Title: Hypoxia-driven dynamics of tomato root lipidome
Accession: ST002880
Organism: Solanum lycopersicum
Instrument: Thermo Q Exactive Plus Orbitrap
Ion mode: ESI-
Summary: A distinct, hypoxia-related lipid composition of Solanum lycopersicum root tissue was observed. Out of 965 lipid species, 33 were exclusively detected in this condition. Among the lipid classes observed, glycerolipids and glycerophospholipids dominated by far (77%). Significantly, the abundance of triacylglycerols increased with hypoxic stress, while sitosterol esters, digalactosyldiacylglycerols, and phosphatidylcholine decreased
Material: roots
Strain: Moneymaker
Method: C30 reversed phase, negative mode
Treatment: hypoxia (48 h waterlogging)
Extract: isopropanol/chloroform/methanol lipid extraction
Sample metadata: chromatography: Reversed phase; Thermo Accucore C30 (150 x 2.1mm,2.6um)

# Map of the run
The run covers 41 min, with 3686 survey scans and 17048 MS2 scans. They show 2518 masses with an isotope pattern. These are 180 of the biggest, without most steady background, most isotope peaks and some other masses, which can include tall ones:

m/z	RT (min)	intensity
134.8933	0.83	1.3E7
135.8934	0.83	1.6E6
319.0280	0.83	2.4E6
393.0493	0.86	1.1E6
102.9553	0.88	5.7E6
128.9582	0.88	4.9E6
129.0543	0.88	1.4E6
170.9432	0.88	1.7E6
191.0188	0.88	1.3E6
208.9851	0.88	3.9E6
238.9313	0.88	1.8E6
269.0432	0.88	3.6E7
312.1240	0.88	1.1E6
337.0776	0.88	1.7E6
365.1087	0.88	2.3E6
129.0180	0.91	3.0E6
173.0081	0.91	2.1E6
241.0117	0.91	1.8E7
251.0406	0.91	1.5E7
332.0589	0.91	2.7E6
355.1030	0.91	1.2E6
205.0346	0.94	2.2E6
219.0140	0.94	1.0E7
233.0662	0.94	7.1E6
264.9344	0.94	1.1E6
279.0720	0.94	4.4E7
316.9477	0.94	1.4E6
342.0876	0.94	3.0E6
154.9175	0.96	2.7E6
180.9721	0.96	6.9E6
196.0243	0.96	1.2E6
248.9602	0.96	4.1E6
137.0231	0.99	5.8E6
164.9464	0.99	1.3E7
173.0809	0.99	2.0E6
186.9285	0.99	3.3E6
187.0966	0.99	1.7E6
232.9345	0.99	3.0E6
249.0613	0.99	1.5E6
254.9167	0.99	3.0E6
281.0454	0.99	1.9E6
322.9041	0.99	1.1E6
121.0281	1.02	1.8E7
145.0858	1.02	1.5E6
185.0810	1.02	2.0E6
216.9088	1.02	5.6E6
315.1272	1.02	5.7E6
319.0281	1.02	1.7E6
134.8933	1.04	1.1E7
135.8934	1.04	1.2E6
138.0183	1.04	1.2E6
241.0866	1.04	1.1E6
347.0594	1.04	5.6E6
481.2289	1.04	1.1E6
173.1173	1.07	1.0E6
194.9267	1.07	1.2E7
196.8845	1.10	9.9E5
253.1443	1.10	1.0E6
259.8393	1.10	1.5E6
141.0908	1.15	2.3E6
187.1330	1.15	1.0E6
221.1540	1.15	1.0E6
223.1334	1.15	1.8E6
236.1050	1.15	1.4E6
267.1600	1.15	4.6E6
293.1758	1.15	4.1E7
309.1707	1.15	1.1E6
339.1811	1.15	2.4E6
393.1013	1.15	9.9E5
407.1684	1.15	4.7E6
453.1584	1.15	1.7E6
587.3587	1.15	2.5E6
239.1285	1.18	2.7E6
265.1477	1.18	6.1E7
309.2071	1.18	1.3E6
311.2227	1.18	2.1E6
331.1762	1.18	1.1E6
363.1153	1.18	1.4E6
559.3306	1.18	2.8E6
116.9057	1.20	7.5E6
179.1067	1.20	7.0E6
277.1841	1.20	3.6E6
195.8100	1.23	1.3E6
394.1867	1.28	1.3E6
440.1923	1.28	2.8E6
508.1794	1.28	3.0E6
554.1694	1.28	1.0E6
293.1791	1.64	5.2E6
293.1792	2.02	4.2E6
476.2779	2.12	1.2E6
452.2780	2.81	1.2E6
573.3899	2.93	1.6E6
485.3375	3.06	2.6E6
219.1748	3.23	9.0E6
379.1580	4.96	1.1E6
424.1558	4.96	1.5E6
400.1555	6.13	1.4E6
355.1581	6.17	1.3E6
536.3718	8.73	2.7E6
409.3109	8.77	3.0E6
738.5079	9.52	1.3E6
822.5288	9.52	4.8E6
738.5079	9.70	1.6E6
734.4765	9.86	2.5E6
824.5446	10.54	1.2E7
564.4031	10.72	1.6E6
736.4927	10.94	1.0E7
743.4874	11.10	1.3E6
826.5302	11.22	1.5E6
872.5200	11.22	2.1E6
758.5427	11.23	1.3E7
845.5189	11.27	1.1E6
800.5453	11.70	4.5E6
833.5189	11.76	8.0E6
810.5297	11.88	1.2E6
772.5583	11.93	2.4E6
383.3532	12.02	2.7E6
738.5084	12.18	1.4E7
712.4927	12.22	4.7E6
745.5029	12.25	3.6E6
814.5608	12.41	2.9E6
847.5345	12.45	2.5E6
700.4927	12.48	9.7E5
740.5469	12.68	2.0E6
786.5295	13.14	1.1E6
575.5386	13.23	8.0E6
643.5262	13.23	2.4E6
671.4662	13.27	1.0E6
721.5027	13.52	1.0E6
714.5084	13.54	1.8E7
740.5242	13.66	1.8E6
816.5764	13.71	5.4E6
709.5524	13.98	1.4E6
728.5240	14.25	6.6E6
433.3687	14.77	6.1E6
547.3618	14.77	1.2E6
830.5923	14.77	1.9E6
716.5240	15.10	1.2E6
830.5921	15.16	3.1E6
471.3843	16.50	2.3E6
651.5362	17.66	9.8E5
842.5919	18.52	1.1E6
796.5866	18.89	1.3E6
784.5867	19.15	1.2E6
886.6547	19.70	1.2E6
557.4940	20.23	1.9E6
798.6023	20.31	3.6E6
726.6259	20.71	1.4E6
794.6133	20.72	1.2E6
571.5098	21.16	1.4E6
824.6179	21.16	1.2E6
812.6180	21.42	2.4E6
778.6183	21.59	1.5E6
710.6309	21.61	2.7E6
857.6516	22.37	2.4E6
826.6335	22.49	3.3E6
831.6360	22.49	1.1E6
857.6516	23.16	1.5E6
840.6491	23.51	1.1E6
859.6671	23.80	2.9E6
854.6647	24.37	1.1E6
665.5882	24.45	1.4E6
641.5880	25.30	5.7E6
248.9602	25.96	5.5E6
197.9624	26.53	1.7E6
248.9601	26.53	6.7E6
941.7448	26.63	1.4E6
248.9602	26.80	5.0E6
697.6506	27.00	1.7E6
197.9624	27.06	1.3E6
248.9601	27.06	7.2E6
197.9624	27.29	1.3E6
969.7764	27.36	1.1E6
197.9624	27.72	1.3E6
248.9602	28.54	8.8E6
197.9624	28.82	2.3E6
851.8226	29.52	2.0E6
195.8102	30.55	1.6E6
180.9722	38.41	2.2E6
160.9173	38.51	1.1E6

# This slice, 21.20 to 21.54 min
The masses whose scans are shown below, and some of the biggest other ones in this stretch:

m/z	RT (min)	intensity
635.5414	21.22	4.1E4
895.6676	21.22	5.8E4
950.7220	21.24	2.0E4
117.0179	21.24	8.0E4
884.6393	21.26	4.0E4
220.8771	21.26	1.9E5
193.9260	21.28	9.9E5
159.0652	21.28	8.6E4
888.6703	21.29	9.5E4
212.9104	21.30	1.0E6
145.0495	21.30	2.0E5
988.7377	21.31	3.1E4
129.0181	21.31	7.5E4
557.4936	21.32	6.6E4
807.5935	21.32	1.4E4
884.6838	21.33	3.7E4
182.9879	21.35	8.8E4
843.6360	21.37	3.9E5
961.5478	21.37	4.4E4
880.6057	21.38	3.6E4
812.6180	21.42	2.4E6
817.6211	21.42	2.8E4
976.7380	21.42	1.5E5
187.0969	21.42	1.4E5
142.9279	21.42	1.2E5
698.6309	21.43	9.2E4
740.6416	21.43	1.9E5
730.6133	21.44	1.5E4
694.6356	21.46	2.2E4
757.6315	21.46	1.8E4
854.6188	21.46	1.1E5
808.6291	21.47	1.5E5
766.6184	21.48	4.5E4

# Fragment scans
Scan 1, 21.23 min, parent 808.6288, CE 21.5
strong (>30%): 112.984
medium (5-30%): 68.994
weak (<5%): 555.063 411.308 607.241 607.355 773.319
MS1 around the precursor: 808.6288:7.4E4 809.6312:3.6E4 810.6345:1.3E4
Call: Best ion formula, uncertain: C45H87NNaO9-. This ion alone may not settle the call.

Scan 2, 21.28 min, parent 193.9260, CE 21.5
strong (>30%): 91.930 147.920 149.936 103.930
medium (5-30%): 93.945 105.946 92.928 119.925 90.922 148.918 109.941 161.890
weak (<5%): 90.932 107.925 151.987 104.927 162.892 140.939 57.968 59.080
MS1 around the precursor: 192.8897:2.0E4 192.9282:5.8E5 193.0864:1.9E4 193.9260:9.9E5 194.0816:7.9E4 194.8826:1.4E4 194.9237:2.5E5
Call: Reads as inorganic or metal-containing ion.

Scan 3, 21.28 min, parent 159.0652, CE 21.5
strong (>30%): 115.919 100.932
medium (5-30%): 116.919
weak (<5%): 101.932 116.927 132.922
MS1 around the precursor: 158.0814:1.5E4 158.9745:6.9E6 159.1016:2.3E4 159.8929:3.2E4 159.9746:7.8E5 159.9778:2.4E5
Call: Reads as inorganic or metal-containing ion. The spectrum may be mixed.

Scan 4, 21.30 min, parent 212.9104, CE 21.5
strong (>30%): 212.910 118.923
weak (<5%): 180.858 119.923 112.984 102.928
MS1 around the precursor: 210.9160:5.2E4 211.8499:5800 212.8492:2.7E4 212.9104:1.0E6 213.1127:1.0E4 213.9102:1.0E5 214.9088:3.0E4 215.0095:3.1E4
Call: Reads as inorganic or metal-containing ion.

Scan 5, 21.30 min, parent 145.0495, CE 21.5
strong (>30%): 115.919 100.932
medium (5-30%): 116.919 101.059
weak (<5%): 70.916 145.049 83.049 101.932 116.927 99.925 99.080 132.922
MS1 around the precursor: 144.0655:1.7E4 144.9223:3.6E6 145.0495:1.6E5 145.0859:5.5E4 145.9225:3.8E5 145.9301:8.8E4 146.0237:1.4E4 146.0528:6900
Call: Reads as inorganic or metal-containing ion. The spectrum may be mixed.

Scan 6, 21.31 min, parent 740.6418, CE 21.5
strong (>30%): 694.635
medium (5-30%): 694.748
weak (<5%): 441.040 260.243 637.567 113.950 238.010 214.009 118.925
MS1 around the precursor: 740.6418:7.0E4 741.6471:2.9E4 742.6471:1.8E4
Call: Best ion formula, uncertain: C44H86NO7-. Likely class: Sphingolipids.
Peak assignments:
  694.635 C43H84NO5-

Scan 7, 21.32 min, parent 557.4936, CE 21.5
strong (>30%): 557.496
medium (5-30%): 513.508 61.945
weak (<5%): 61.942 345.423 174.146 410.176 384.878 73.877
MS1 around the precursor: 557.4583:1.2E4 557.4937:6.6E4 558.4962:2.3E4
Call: Best ion formula, uncertain: C37H65O3-. A better scan would help confirm this.

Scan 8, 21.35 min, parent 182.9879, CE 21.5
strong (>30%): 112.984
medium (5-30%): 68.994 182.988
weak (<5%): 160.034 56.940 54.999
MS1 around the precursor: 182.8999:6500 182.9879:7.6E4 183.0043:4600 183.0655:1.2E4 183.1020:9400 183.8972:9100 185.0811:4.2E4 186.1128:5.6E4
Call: Reads as inorganic or metal-containing ion.

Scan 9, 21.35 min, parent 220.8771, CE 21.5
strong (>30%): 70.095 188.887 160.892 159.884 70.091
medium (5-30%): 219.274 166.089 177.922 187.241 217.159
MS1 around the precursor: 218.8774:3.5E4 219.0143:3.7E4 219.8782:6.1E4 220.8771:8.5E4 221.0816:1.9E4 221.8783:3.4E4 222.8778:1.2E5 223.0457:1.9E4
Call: Reads as inorganic or metal-containing ion. A better scan would help confirm this.

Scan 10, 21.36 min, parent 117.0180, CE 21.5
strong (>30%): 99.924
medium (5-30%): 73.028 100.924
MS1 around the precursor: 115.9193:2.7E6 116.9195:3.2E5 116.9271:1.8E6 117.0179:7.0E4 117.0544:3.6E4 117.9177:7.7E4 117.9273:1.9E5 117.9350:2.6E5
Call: Reads as inorganic or metal-containing ion. The spectrum may be mixed.

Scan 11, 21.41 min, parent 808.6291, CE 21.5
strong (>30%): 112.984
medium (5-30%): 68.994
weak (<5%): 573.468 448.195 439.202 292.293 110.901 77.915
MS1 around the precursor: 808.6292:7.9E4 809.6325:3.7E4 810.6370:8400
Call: Elutes with scan 6, and the two masses fit one molecule, C43H85NO5, as [M+HCOO]- there and [M+HCOO+HCOONa]- here. The ion is then C45H87NNaO9-.

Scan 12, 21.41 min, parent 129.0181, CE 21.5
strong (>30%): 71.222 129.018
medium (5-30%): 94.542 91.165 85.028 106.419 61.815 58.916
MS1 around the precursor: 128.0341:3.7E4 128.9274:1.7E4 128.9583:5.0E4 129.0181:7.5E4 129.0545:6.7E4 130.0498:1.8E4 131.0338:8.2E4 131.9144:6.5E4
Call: Reads as inorganic or metal-containing ion. A better scan would help confirm this. The spectrum may be mixed.

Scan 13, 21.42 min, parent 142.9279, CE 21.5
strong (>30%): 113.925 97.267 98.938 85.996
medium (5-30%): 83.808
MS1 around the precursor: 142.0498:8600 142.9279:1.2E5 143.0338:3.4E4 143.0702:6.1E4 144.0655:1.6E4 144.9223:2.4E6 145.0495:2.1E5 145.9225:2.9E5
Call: Reads as inorganic or metal-containing ion. A better scan would help confirm this.

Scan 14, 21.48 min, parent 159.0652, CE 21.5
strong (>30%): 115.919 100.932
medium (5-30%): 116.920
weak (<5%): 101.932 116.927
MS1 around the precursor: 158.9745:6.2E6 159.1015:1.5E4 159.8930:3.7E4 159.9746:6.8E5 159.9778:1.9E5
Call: Reads as inorganic or metal-containing ion. The spectrum may be mixed.

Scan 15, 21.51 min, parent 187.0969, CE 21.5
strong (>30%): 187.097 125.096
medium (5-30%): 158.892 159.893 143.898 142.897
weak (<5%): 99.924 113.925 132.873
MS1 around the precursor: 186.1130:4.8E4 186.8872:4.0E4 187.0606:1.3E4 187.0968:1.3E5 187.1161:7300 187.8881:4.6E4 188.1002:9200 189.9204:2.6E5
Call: Reads as inorganic or metal-containing ion. A better scan would help confirm this.

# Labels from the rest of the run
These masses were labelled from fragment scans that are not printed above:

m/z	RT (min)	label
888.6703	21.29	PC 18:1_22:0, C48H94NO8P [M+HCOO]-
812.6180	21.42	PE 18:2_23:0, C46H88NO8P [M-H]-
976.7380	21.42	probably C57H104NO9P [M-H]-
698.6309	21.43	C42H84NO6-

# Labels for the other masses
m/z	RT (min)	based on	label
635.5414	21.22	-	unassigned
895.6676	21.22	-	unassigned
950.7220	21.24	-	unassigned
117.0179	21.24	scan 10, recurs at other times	probably an inorganic or metal-containing ion (perhaps background, or a peak's tail)
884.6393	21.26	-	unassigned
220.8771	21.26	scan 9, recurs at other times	probably an inorganic or metal-containing ion (perhaps background, or a peak's tail)
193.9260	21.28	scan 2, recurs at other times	probably an inorganic or metal-containing ion (perhaps background, or a peak's tail)
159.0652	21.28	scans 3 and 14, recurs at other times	probably an inorganic or metal-containing ion (perhaps background, or a peak's tail)
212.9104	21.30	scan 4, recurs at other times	probably an inorganic or metal-containing ion (perhaps background, or a peak's tail)
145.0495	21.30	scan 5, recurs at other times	probably an inorganic or metal-containing ion (perhaps background, or a peak's tail)
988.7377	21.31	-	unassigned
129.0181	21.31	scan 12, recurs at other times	probably an inorganic or metal-containing ion (perhaps background, or a peak's tail)
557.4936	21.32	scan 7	tentatively C37H65O3-
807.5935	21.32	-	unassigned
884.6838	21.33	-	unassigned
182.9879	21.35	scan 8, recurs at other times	probably an inorganic or metal-containing ion (perhaps background, or a peak's tail)
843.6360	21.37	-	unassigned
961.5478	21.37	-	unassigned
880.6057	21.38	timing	probably [M-H+HCOONa]- of the molecule that gives 812.6180 (PE 18:2_23:0)
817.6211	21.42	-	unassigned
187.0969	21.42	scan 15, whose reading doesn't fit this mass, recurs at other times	unassigned (perhaps background, or a peak's tail)
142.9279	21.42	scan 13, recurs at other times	probably an inorganic or metal-containing ion (perhaps background, or a peak's tail)
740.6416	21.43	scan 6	tentatively C44H86NO7-, which with 694.6356, 730.6133, 757.6315 and 808.6291 fits [M+HCOO]- of C43H85NO5
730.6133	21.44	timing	probably [M+Cl]- of the molecule that gives 740.6416 (tentatively C43H85NO5)
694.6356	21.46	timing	probably [M-H]- of the molecule that gives 740.6416 (tentatively C43H85NO5)
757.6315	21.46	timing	probably [M+NO3]- of the molecule that gives 740.6416 (tentatively C43H85NO5)
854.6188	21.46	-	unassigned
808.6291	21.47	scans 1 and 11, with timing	probably [M+HCOO+HCOONa]- of the molecule that gives 740.6416 (tentatively C43H85NO5)
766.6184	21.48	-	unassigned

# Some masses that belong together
- At 21.42 min, 2 masses probably come from one molecule, PE 18:2_23:0 (C46H88NO8P): 812.6180 [M-H]- and 880.6057 [M-H+HCOONa]-.
- At 21.43 min, 5 masses probably come from one molecule, C43H85NO5: 740.6416 [M+HCOO]-, 694.6356 [M-H]-, 730.6133 [M+Cl]-, 757.6315 [M+NO3]- and 808.6291 [M+HCOO+HCOONa]-.